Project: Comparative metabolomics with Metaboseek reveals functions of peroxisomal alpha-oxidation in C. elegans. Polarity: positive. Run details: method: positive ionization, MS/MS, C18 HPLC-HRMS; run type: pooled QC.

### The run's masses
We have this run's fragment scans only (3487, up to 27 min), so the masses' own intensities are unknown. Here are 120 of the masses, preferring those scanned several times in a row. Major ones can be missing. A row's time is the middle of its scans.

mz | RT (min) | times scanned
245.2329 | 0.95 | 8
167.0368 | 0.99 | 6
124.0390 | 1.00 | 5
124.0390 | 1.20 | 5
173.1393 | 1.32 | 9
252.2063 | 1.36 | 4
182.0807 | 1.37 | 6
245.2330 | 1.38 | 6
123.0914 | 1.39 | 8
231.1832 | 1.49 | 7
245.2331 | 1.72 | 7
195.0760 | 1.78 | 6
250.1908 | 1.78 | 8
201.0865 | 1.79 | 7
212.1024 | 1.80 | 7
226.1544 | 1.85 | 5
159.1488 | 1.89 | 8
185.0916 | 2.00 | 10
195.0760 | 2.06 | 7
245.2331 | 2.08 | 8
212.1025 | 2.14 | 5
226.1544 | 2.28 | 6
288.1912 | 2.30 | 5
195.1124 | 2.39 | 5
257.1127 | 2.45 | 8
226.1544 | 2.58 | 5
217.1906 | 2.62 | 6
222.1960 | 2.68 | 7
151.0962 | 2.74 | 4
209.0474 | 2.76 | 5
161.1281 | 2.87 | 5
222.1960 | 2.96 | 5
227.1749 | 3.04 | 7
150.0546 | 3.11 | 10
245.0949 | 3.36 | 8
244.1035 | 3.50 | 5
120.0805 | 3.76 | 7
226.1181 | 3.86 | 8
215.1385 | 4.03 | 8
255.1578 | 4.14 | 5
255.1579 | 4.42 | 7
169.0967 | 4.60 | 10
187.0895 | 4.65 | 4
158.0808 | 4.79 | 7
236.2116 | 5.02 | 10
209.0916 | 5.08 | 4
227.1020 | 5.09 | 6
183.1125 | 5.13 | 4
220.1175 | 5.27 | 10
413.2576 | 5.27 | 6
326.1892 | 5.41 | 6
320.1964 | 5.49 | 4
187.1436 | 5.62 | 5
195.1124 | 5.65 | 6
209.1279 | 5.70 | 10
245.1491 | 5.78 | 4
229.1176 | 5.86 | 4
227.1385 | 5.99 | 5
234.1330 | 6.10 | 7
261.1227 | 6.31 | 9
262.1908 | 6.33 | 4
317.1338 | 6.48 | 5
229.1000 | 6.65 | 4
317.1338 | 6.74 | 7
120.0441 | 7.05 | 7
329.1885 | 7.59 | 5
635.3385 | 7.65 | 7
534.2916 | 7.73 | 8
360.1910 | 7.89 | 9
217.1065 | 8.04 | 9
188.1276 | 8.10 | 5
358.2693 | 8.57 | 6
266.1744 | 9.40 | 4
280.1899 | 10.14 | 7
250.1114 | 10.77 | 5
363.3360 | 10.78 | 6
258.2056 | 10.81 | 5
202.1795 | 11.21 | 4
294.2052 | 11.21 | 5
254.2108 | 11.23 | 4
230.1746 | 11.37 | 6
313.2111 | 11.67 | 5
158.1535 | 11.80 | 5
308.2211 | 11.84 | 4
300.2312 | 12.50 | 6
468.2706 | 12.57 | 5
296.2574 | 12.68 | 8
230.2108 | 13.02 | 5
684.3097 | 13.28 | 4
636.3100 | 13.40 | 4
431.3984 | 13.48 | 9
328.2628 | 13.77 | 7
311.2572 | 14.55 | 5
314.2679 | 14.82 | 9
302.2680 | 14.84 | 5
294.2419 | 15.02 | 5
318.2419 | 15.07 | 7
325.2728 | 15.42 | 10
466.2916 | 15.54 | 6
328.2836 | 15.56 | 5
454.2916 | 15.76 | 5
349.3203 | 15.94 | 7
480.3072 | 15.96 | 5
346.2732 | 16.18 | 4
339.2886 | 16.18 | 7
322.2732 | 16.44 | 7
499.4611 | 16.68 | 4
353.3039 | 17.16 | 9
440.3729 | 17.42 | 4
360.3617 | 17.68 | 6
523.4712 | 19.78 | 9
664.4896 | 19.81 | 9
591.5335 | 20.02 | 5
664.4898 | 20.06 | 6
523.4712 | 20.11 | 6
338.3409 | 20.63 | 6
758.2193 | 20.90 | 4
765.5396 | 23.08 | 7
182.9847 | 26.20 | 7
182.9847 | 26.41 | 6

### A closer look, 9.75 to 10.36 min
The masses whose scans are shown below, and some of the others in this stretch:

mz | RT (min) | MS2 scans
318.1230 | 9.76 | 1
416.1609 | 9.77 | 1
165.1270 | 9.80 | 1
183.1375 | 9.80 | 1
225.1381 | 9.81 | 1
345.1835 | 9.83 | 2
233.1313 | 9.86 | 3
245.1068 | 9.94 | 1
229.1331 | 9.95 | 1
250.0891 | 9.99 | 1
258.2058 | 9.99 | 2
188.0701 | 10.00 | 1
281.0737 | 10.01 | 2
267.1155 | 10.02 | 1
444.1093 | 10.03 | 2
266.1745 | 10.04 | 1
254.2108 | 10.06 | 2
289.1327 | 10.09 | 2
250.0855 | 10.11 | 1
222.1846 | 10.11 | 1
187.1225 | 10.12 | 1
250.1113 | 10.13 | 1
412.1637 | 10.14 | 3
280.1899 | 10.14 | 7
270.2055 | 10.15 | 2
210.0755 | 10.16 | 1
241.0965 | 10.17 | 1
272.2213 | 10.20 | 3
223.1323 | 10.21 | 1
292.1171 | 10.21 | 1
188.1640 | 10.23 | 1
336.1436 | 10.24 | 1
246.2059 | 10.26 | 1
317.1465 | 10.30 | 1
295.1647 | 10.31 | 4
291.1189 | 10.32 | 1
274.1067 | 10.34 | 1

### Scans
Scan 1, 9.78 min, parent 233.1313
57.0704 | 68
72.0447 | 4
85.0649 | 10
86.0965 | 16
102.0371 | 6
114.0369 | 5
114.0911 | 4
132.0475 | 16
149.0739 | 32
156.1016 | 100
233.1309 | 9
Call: Likely formula C10H20N2O2S ([M+H]+, ion C10H21N2O2S+). Confidence 0.99. Class: Carboxylic acids and derivatives.
Assigned peaks:
- 233.1309: precursor
- 156.1016: C8H14NO2+
- 149.0739: C5H13N2OS+
- 132.0475: C5H10NOS+
- 114.0911: C6H12NO+
- 114.0369: C5H8NS+
- 102.0371: C4H8NS+
- 86.0965: C5H12N+
- 85.0649: C5H9O+
- 72.0447: C3H6NO+
- 57.0704: C4H9+
Structure candidates for C10H20N2O2S [M+H]+, most likely first:
- CCC(C)C(=O)NCCC(=O)NCCS (in silico) (0.15)
- none of these (0.85)

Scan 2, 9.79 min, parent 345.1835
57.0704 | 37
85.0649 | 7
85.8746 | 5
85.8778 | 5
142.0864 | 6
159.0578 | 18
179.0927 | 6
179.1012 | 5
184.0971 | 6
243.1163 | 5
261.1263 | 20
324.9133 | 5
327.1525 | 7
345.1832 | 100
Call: Tentative composition C16H29N2O4S+. Confidence 0.61.
Assigned peaks:
- 345.1832: precursor
- 261.1263: C11H21N2O3S+
- 243.1163: C11H19N2O2S+
- 184.0971: C9H14NO3+
- 159.0578: C6H11N2OS+
- 142.0864: C7H12NO2+
- 85.0649: C5H9O+
- 57.0704: C4H9+

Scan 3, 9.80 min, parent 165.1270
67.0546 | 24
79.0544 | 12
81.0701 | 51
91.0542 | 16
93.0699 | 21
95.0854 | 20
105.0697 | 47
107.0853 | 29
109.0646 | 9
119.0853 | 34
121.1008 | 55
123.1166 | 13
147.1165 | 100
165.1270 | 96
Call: Ion formula C11H17O+; adduct and structure open. Confidence 1.00.
Assigned peaks:
- 165.1270: precursor
- 147.1165: C11H15+
- 123.1166: C9H15+
- 121.1008: C9H13+
- 119.0853: C9H11+
- 109.0646: C7H9O+
- 107.0853: C8H11+
- 105.0697: C8H9+
- 95.0854: C7H11+
- 93.0699: C7H9+
- 91.0542: C7H7+
- 81.0701: C6H9+
- 79.0544: C6H7+
- 67.0546: C5H7+

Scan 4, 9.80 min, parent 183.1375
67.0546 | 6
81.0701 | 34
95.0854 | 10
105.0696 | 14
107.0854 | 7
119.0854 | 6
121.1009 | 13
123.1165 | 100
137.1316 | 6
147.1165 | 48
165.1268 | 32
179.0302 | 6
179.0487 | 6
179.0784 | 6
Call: Likely formula C11H18O2 ([M+H]+, ion C11H19O2+). Confidence 0.77.
Assigned peaks:
- 165.1268: C11H17O+
- 147.1165: C11H15+
- 137.1316: C10H17+
- 123.1165: C9H15+
- 121.1009: C9H13+
- 119.0854: C9H11+
- 107.0854: C8H11+
- 105.0696: C8H9+
- 95.0854: C7H11+
- 81.0701: C6H9+
- 67.0546: C5H7+
Structure candidates for C11H18O2 [M+H]+, most likely first:
- CC1(C)CCCC2(C)OC(=O)CC12 (0.09)
- 6-(3-hexenyl)tetrahydro-2H-pyran-2-one, CCC=CCCC1CCCC(=O)O1 (0.07)
- none of these (0.84)

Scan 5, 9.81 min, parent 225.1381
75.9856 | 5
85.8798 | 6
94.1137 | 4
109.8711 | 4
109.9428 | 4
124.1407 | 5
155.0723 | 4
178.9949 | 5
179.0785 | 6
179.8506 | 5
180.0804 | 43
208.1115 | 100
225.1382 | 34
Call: Mass differences fit NH3 to 208.1115, C2H7N to 180.0804. Ranked ion formulas (unconfirmed): C15H17N2+ 0.94. Top candidate: [M+H]+ of C15H16N2. Under C15H17N2+: assigned ions: 208.1115 C15H14N+, 180.0804 C13H10N+. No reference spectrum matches.

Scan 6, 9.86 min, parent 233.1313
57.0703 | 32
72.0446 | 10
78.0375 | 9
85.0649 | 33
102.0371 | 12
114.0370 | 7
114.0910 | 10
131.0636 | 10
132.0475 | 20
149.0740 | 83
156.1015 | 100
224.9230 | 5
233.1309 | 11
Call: Likely formula C10H20N2O2S ([M+H]+, ion C10H21N2O2S+). Confidence 0.98.
Assigned peaks:
- 233.1309: precursor
- 156.1015: C8H14NO2+
- 149.0740: C5H13N2OS+
- 132.0475: C5H10NOS+
- 131.0636: C5H11N2S+
- 114.0910: C6H12NO+
- 114.0370: C5H8NS+
- 102.0371: C4H8NS+
- 85.0649: C5H9O+
- 78.0375: C2H8NS+
- 72.0446: C3H6NO+
- 57.0703: C4H9+
Structure candidates for C10H20N2O2S [M+H]+, most likely first:
- CCC(C)C(=O)NCCC(=O)NCCS (in silico) (0.15)
- none of these (0.85)

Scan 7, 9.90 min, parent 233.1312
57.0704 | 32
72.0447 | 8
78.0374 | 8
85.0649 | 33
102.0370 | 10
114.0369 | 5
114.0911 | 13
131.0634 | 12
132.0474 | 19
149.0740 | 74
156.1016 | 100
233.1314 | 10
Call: Likely formula C10H20N2O2S ([M+H]+, ion C10H21N2O2S+). Confidence 0.98.
Assigned peaks:
- 233.1314: precursor
- 156.1016: C8H14NO2+
- 149.0740: C5H13N2OS+
- 132.0474: C5H10NOS+
- 131.0634: C5H11N2S+
- 114.0911: C6H12NO+
- 114.0369: C5H8NS+
- 102.0370: C4H8NS+
- 85.0649: C5H9O+
- 78.0374: C2H8NS+
- 72.0447: C3H6NO+
- 57.0704: C4H9+
Structure candidates for C10H20N2O2S [M+H]+, most likely first:
- CCC(C)C(=O)NCCC(=O)NCCS (in silico) (0.15)
- none of these (0.85)

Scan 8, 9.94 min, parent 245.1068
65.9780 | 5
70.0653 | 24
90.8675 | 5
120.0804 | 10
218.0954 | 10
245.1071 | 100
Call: Likely formula C17H12N2 ([M+H]+, ion C17H13N2+).

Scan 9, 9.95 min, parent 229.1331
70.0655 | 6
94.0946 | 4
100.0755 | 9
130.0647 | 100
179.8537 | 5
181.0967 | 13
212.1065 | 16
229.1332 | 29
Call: Likely formula C14H16N2O ([M+H]+, ion C14H17N2O+). Confidence 0.93. Class: Indoles and derivatives.
Assigned peaks:
- 229.1332: precursor
- 212.1065: C14H14NO+
- 130.0647: C9H8N+
- 100.0755: C5H10NO+
- 70.0655: C4H8N+
Structure candidates for C14H16N2O [M+H]+, most likely first:
- 1-(azetidin-1-yl)-3-(1H-indol-3-yl)propan-1-one, O=C(CCc1c[nH]c2ccccc12)N1CCC1 (0.09)
- N-cyclopropyl-3-(1H-indol-3-yl)propanamide, O=C(CCc1c[nH]c2ccccc12)NC1CC1 (0.08)
- none of these (0.83)

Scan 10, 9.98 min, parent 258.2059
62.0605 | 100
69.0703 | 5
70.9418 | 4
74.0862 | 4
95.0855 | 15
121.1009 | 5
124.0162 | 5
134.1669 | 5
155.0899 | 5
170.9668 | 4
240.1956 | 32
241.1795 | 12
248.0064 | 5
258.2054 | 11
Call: Likely formula C14H27NO3 ([M+H]+, ion C14H28NO3+). Confidence 0.96.
Assigned peaks:
- 258.2054: precursor
- 241.1795: C14H25O3+
- 240.1956: C14H26NO2+
- 121.1009: C9H13+
- 95.0855: C7H11+
- 69.0703: C5H9+
- 62.0605: C2H8NO+
Structure candidates for C14H27NO3 [M+H]+, most likely first:
- CCC(=O)CCCCCCCCC(=O)NCCO (in silico) (0.15)
- CC(=O)CCCCCCCCCC(=O)NCCO (in silico) (0.04)
- none of these (0.81)

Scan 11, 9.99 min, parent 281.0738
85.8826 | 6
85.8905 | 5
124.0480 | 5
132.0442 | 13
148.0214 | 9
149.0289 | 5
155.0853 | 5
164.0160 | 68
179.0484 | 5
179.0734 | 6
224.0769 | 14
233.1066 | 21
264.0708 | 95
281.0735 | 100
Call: Likely formula C16H12N2OS ([M+H]+, ion C16H13N2OS+). Confidence 0.95.
Assigned peaks:
- 281.0735: precursor
- 264.0708: C16H12N2S+•
- 233.1066: C16H13N2+
- 179.0484: C13H7O+
- 164.0160: C8H6NOS+
- 155.0853: C12H11+
- 148.0214: C8H6NS+
- 132.0442: C8H6NO+
Structure candidates for C16H12N2OS [M+H]+, most likely first:
- 3-(1H-indol-3-ylsulfinyl)-1H-indole, O=S(c1c[nH]c2ccccc12)c1c[nH]c2ccccc12 (0.34)
- 2-(1H-indol-2-ylsulfinyl)-1H-indole, O=S(c1cc2ccccc2[nH]1)c1cc2ccccc2[nH]1 (0.10)
- none of these (0.56)

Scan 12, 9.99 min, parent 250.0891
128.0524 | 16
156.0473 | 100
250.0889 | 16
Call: Ion formula C13H16NO2S+; adduct and structure open. Another ion of the same compound would help confirm this. Confidence 0.95.
Assigned peaks:
- 250.0889: precursor
- 156.0473: C7H10NOS+
- 128.0524: C6H10NS+

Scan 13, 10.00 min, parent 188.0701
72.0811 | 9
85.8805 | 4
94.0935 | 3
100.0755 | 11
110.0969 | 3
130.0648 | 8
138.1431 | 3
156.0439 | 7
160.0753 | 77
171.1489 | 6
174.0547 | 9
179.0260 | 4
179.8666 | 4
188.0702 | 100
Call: Ion formula C11H10NO2+; adduct and structure open. Confidence 0.99.
Assigned peaks:
- 188.0702: precursor
- 174.0547: C10H8NO2+
- 160.0753: C10H10NO+
- 156.0439: C10H6NO+
- 130.0648: C9H8N+

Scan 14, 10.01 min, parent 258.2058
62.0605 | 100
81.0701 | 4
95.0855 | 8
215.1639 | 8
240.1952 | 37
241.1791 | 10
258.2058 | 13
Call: Likely formula C14H27NO3 ([M+H]+, ion C14H28NO3+). Confidence 0.99. Class: Organonitrogen compounds.
Assigned peaks:
- 258.2058: precursor
- 241.1791: C14H25O3+
- 240.1952: C14H26NO2+
- 215.1639: C12H23O3+
- 95.0855: C7H11+
- 81.0701: C6H9+
- 62.0605: C2H8NO+
Structure candidates for C14H27NO3 [M+H]+, most likely first:
- CCC(=O)CCCCCCCCC(=O)NCCO (in silico) (0.15)
- CC(=O)CCCCCCCCCC(=O)NCCO (in silico) (0.04)
- none of these (0.81)

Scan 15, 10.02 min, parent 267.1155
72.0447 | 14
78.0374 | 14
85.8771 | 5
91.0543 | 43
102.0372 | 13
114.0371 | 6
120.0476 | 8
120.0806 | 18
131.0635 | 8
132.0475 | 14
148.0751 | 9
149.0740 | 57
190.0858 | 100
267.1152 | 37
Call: Tentatively 3-[(2-phenylacetyl)amino]-N-(2-sulfanylethyl)propanamide, O=C(CCNC(=O)Cc1ccccc1)NCCS (C13H18N2O2S, [M+H]+). Confidence 0.64.
Assigned peaks:
- 267.1152: precursor
- 190.0858: C11H12NO2+
- 149.0740: C5H13N2OS+
- 148.0751: C9H10NO+
- 132.0475: C5H10NOS+
- 131.0635: C5H11N2S+
- 120.0806: C8H10N+
- 120.0476: C4H10NOS+
- 114.0371: C5H8NS+
- 102.0372: C4H8NS+
- 91.0543: C7H7+
- 78.0374: C2H8NS+
- 72.0447: C3H6NO+
Structure candidates for C13H18N2O2S [M+H]+, most likely first:
- 3-[(2-phenylacetyl)amino]-N-(2-sulfanylethyl)propanamide, O=C(CCNC(=O)Cc1ccccc1)NCCS (0.64)
- none of these (0.36)

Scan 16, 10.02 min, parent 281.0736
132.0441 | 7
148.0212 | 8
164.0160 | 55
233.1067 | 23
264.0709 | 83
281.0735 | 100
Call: Likely formula C16H12N2OS ([M+H]+, ion C16H13N2OS+). Confidence 0.98.
Assigned peaks:
- 281.0735: precursor
- 264.0709: C16H12N2S+•
- 233.1067: C16H13N2+
- 164.0160: C8H6NOS+
- 148.0212: C8H6NS+
- 132.0441: C8H6NO+
Structure candidates for C16H12N2OS [M+H]+, most likely first:
- 3-(1H-indol-3-ylsulfinyl)-1H-indole, O=S(c1c[nH]c2ccccc12)c1c[nH]c2ccccc12 (0.34)
- 2-(1H-indol-2-ylsulfinyl)-1H-indole, O=S(c1cc2ccccc2[nH]1)c1cc2ccccc2[nH]1 (0.10)
- none of these (0.56)

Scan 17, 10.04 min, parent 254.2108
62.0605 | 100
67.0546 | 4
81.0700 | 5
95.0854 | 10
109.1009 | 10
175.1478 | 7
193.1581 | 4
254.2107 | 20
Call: Fragments are those of a N-acylethanolamine. Mass fits NAE 13:2, C15H27NO2, as [M+H]+. Double-bond position and branching are not determined.
Assigned peaks:
- 254.2107: precursor
- 193.1581: C13H21O+
- 175.1478: C13H19+
- 109.1009: C8H13+
- 95.0854: C7H11+
- 81.0700: C6H9+
- 67.0546: C5H7+
- 62.0605: C2H8NO+

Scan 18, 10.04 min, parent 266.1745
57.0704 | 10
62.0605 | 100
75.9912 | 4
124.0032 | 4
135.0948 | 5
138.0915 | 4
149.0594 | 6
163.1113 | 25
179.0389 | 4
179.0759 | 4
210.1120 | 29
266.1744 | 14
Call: Likely formula C15H23NO3 ([M+H]+, ion C15H24NO3+). Confidence 0.95.
Assigned peaks:
- 266.1744: precursor
- 210.1120: C11H16NO3+
- 163.1113: C11H15O+
- 149.0594: C9H9O2+
- 138.0915: C8H12NO+
- 62.0605: C2H8NO+
- 57.0704: C4H9+
Structure candidates for C15H23NO3 [M+H]+, most likely first:
- CC(C)(C)c1cc(CCC(=O)NCCO)ccc1O (in silico) (0.09)
- CC(C)(C)c1cccc(CCC(=O)NCCO)c1O (0.04)
- none of these (0.87)

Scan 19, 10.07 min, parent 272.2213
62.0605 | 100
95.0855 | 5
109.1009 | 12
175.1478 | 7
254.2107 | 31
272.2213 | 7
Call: Likely formula C15H29NO3 ([M+H]+, ion C15H30NO3+). Confidence 0.86.
Assigned peaks:
- 272.2213: precursor
- 254.2107: C15H28NO2+
- 175.1478: C13H19+
- 109.1009: C8H13+
- 95.0855: C7H11+
- 62.0605: C2H8NO+
Structure candidates for C15H29NO3 [M+H]+, most likely first:
- CC(=O)CCCCCCCCCCC(=O)NCCO (in silico) (0.14)
- none of these (0.86)

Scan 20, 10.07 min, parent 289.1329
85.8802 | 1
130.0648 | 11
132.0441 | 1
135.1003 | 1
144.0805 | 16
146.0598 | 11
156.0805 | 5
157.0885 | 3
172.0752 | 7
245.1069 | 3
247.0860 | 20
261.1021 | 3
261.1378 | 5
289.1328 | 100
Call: Likely formula C19H16N2O ([M+H]+, ion C19H17N2O+). Confidence 0.75.
Assigned peaks:
- 289.1328: precursor
- 261.1378: C18H17N2+
- 261.1021: C17H13N2O+
- 247.0860: C16H11N2O+
- 245.1069: C17H13N2+
- 172.0752: C11H10NO+
- 157.0885: C11H11N+•
- 156.0805: C11H10N+
- 146.0598: C9H8NO+
- 144.0805: C10H10N+
- 132.0441: C8H6NO+
- 130.0648: C9H8N+
Structure candidates for C19H16N2O [M+H]+, most likely first:
- O=C1Nc2ccccc2C12CCCc1c2[nH]c2ccccc12 (in silico) (0.09)
- 3-(1H-indol-3-yl)-3-prop-2-enyl-1H-indol-2-one, C=CCC1(c2c[nH]c3ccccc23)C(=O)Nc2ccccc21 (0.08)
- none of these (0.83)

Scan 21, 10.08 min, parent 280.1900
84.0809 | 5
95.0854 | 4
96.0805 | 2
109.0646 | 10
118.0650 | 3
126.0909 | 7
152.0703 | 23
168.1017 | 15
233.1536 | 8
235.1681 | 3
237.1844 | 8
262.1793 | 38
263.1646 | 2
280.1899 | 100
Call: Likely formula C16H25NO3 ([M+H]+, ion C16H26NO3+). Confidence 0.94.
Assigned peaks:
- 280.1899: precursor
- 263.1646: C16H23O3+
- 262.1793: C16H24NO2+
- 237.1844: C15H25O2+
- 235.1681: C15H23O2+
- 233.1536: C15H21O2+
- 168.1017: C9H14NO2+
- 152.0703: C8H10NO2+
- 126.0909: C7H12NO+
- 118.0650: C8H8N+
- 109.0646: C7H9O+
- 96.0805: C6H10N+
- 95.0854: C7H11+
- 84.0809: C5H10N+

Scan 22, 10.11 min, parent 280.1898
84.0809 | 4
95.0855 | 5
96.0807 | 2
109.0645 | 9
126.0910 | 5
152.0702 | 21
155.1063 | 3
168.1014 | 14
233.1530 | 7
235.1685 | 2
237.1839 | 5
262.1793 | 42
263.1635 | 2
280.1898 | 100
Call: Likely formula C16H25NO3 ([M+H]+, ion C16H26NO3+). Confidence 0.95.
Assigned peaks:
- 280.1898: precursor
- 263.1635: C16H23O3+
- 262.1793: C16H24NO2+
- 237.1839: C15H25O2+
- 235.1685: C15H23O2+
- 233.1530: C15H21O2+
- 168.1014: C9H14NO2+
- 155.1063: C9H15O2+
- 152.0702: C8H10NO2+
- 126.0910: C7H12NO+
- 109.0645: C7H9O+
- 96.0807: C6H10N+
- 95.0855: C7H11+
- 84.0809: C5H10N+

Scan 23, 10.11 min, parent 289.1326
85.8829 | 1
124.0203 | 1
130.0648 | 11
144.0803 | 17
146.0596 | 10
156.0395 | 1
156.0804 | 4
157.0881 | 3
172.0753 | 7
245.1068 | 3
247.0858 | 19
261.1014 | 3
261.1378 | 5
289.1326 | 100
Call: Likely formula C19H16N2O ([M+H]+, ion C19H17N2O+). Confidence 0.75.
Assigned peaks:
- 289.1326: precursor
- 261.1378: C18H17N2+
- 261.1014: C17H13N2O+
- 247.0858: C16H11N2O+
- 245.1068: C17H13N2+
- 172.0753: C11H10NO+
- 157.0881: C11H11N+•
- 156.0804: C11H10N+
- 146.0596: C9H8NO+
- 144.0803: C10H10N+
- 130.0648: C9H8N+
Structure candidates for C19H16N2O [M+H]+, most likely first:
- O=C1Nc2ccccc2C12CCCc1c2[nH]c2ccccc12 (in silico) (0.09)
- 3-(1H-indol-3-yl)-3-prop-2-enyl-1H-indol-2-one, C=CCC1(c2c[nH]c3ccccc23)C(=O)Nc2ccccc21 (0.08)
- none of these (0.83)

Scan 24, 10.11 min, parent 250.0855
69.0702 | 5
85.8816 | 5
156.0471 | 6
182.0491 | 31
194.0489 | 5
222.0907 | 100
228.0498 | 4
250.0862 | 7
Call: Tentative composition C16H12NO2+. Confidence 0.70.
Assigned peaks:
- 250.0862: precursor
- 222.0907: C15H12NO+

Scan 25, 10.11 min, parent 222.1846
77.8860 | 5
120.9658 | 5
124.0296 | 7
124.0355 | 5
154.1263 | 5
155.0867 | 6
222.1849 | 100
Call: Tentative composition C14H24NO+.

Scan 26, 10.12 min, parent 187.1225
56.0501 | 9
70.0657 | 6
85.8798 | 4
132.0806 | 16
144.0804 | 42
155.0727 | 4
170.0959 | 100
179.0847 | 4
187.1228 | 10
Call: Likely formula C12H14N2 ([M+H]+, ion C12H15N2+). Confidence 0.92.
Assigned peaks:
- 187.1228: precursor
- 170.0959: C12H12N+
- 144.0804: C10H10N+
- 132.0806: C9H10N+
- 70.0657: C4H8N+
- 56.0501: C3H6N+

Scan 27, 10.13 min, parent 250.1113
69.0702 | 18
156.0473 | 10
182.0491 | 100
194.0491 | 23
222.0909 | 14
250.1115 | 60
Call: Ion formula C11H16N5S+; adduct and structure open. Confidence 1.00.
Assigned peaks:
- 250.1115: precursor
- 194.0491: C7H8N5S+
- 182.0491: C6H8N5S+
- 69.0702: C5H9+

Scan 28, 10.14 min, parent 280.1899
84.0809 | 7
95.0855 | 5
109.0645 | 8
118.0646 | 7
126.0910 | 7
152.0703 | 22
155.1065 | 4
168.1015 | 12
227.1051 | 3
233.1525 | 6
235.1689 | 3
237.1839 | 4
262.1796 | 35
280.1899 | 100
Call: Ion formula C16H26NO3+; adduct and structure open. Confidence 1.00.
Assigned peaks:
- 280.1899: precursor
- 262.1796: C16H24NO2+
- 237.1839: C15H25O2+
- 235.1689: C15H23O2+
- 233.1525: C15H21O2+
- 168.1015: C9H14NO2+
- 155.1065: C9H15O2+
- 152.0703: C8H10NO2+
- 126.0910: C7H12NO+
- 118.0646: C8H8N+
- 109.0645: C7H9O+
- 95.0855: C7H11+
- 84.0809: C5H10N+

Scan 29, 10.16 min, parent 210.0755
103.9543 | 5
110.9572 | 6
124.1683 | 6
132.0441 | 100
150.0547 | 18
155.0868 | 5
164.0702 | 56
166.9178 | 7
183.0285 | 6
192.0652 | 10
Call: Likely formula C10H11NO4 ([M+H]+, ion C10H12NO4+). Confidence 0.93.
Assigned peaks:
- 192.0652: C10H10NO3+
- 164.0702: C9H10NO2+
- 150.0547: C8H8NO2+
- 132.0441: C8H6NO+
Structure candidates for C10H11NO4 [M+H]+, most likely first:
- 2-[(2-carboxyethyl)amino]benzoic acid, O=C(O)CCNc1ccccc1C(=O)O (0.08)
- [CH-]=[NH+]C1=CC2OC2(C=CC(=O)OC)C1O (in silico) (0.05)
- none of these (0.87)

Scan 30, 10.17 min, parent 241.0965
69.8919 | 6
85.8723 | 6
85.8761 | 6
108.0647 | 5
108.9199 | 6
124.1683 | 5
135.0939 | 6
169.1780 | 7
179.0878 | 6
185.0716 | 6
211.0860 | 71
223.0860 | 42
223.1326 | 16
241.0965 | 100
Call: Mass differences fit H2O to 223.0860, CH2O to 211.0860. Ranked ion formulas (unconfirmed): C14H13N2O2+ 0.95. Top candidate: [M+H]+ of C14H12N2O2. Under C14H13N2O2+: fragments: 223.0860 C14H11N2O+, 211.0860 C13H11N2O+. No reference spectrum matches.

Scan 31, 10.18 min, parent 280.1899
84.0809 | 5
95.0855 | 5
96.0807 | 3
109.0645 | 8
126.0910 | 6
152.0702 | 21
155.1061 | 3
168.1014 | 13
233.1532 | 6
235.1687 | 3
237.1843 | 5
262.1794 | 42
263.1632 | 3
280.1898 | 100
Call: Likely formula C16H25NO3 ([M+H]+, ion C16H26NO3+). Confidence 0.95.
Assigned peaks:
- 280.1898: precursor
- 263.1632: C16H23O3+
- 262.1794: C16H24NO2+
- 237.1843: C15H25O2+
- 235.1687: C15H23O2+
- 233.1532: C15H21O2+
- 168.1014: C9H14NO2+
- 155.1061: C9H15O2+
- 152.0702: C8H10NO2+
- 126.0910: C7H12NO+
- 109.0645: C7H9O+
- 96.0807: C6H10N+
- 95.0855: C7H11+
- 84.0809: C5H10N+

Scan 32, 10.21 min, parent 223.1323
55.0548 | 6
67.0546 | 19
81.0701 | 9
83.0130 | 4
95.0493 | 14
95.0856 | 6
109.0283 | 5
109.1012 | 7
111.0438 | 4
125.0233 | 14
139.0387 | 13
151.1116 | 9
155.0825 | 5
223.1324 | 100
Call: Ion formula C13H19O3+; adduct and structure open. Confidence 0.99.
Assigned peaks:
- 223.1324: precursor
- 151.1116: C10H15O+
- 139.0387: C7H7O3+
- 125.0233: C6H5O3+
- 111.0438: C6H7O2+
- 109.1012: C8H13+
- 109.0283: C6H5O2+
- 95.0856: C7H11+
- 95.0493: C6H7O+
- 83.0130: C4H3O2+
- 81.0701: C6H9+
- 67.0546: C5H7+
- 55.0548: C4H7+

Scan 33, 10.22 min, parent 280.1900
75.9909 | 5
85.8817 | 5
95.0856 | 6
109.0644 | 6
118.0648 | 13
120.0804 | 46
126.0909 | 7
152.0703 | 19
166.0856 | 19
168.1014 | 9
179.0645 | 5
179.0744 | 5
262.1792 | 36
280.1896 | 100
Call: Ion formula C16H26NO3+; adduct and structure open. Confidence 0.98.
Assigned peaks:
- 280.1896: precursor
- 262.1792: C16H24NO2+
- 168.1014: C9H14NO2+
- 166.0856: C9H12NO2+
- 152.0703: C8H10NO2+
- 126.0909: C7H12NO+
- 120.0804: C8H10N+
- 118.0648: C8H8N+
- 109.0644: C7H9O+
- 95.0856: C7H11+

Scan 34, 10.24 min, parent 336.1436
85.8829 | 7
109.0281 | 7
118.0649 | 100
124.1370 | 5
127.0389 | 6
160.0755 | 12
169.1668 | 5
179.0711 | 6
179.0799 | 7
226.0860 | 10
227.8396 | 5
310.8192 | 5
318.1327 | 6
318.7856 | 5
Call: Likely formula C17H21NO6 ([M+H]+, ion C17H22NO6+). Confidence 0.70.
Assigned peaks:
- 318.1327: C17H20NO5+
- 226.0860: C14H12NO2+
- 160.0755: C10H10NO+
- 127.0389: C6H7O3+
- 118.0649: C8H8N+
- 109.0281: C6H5O2+

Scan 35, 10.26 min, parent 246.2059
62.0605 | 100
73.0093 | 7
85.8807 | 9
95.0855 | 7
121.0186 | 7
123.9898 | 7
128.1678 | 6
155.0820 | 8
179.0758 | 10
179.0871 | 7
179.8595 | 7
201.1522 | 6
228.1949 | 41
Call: Likely formula C13H27NO3 ([M+H]+, ion C13H28NO3+). Confidence 0.91.
Assigned peaks:
- 228.1949: C13H26NO2+
- 95.0855: C7H11+
- 62.0605: C2H8NO+
Structure candidates for C13H27NO3 [M+H]+, most likely first:
- CCCCCCCCC(O)CC(=O)NCCO (in silico) (0.09)
- CC(O)CCCCCCCCC(=O)NCCO (in silico) (0.08)
- none of these (0.83)

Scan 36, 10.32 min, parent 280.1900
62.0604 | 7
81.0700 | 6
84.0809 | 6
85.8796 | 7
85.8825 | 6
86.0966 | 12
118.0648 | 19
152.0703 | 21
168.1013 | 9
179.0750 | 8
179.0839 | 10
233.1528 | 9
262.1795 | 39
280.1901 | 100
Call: Ion formula C16H26NO3+; adduct and structure open. Confidence 0.98.
Assigned peaks:
- 280.1901: precursor
- 262.1795: C16H24NO2+
- 233.1528: C15H21O2+
- 168.1013: C9H14NO2+
- 152.0703: C8H10NO2+
- 118.0648: C8H8N+
- 86.0966: C5H12N+
- 84.0809: C5H10N+
- 81.0700: C6H9+
- 62.0604: C2H8NO+

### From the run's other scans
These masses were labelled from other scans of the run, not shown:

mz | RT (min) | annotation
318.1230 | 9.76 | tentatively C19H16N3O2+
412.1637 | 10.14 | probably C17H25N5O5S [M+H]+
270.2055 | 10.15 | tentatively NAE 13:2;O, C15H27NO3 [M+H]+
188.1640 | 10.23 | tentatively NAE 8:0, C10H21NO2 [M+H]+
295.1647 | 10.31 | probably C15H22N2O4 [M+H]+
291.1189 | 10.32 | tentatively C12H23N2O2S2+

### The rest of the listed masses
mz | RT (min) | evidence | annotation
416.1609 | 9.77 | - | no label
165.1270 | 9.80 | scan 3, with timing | probably [M+H-H2O]+ of the molecule that gives 183.1375 (C11H18O2)
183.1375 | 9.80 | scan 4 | probably C11H18O2 [M+H]+
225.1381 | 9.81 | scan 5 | no label
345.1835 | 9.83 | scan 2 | tentatively C16H29N2O4S+
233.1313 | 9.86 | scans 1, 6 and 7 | probably C10H20N2O2S [M+H]+
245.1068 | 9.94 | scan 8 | probably C17H12N2 [M+H]+
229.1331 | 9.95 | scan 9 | probably C14H16N2O [M+H]+
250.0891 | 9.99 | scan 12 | probably C13H16NO2S+
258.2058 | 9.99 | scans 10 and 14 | probably C14H27NO3 [M+H]+
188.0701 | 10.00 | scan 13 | C11H10NO2+
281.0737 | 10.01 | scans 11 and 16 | probably C16H12N2OS [M+H]+
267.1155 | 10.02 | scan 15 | tentatively 3-[(2-phenylacetyl)amino]-N-(2-sulfanylethyl)propanamide, C13H18N2O2S [M+H]+
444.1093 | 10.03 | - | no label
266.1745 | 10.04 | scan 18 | probably C15H23NO3 [M+H]+
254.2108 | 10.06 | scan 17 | NAE 13:2, C15H27NO2 [M+H]+
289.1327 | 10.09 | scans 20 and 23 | probably C19H16N2O [M+H]+
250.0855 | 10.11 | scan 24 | tentatively C16H12NO2+
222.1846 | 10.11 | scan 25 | tentatively C14H24NO+
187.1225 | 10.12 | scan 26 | probably C12H14N2 [M+H]+
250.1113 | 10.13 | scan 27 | C11H16N5S+
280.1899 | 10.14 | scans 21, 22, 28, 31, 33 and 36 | probably C16H25NO3 [M+H]+
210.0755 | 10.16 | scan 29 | probably C10H11NO4 [M+H]+
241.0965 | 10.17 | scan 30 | no label
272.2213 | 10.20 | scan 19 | probably C15H29NO3 [M+H]+
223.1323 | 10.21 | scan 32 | C13H19O3+
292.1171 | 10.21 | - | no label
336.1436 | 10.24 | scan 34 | probably C17H21NO6 [M+H]+
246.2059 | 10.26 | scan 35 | probably C13H27NO3 [M+H]+
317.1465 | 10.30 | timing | probably [M+Na]+ of the molecule that gives 295.1647 (C15H22N2O4)
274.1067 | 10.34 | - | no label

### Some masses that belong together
- At 9.80 min, 2 masses probably come from one molecule, C11H18O2: 183.1375 [M+H]+ and 165.1270 [M+H-H2O]+.
- At 10.31 min, 2 masses probably come from one molecule, C15H22N2O4: 295.1647 [M+H]+ and 317.1465 [M+Na]+.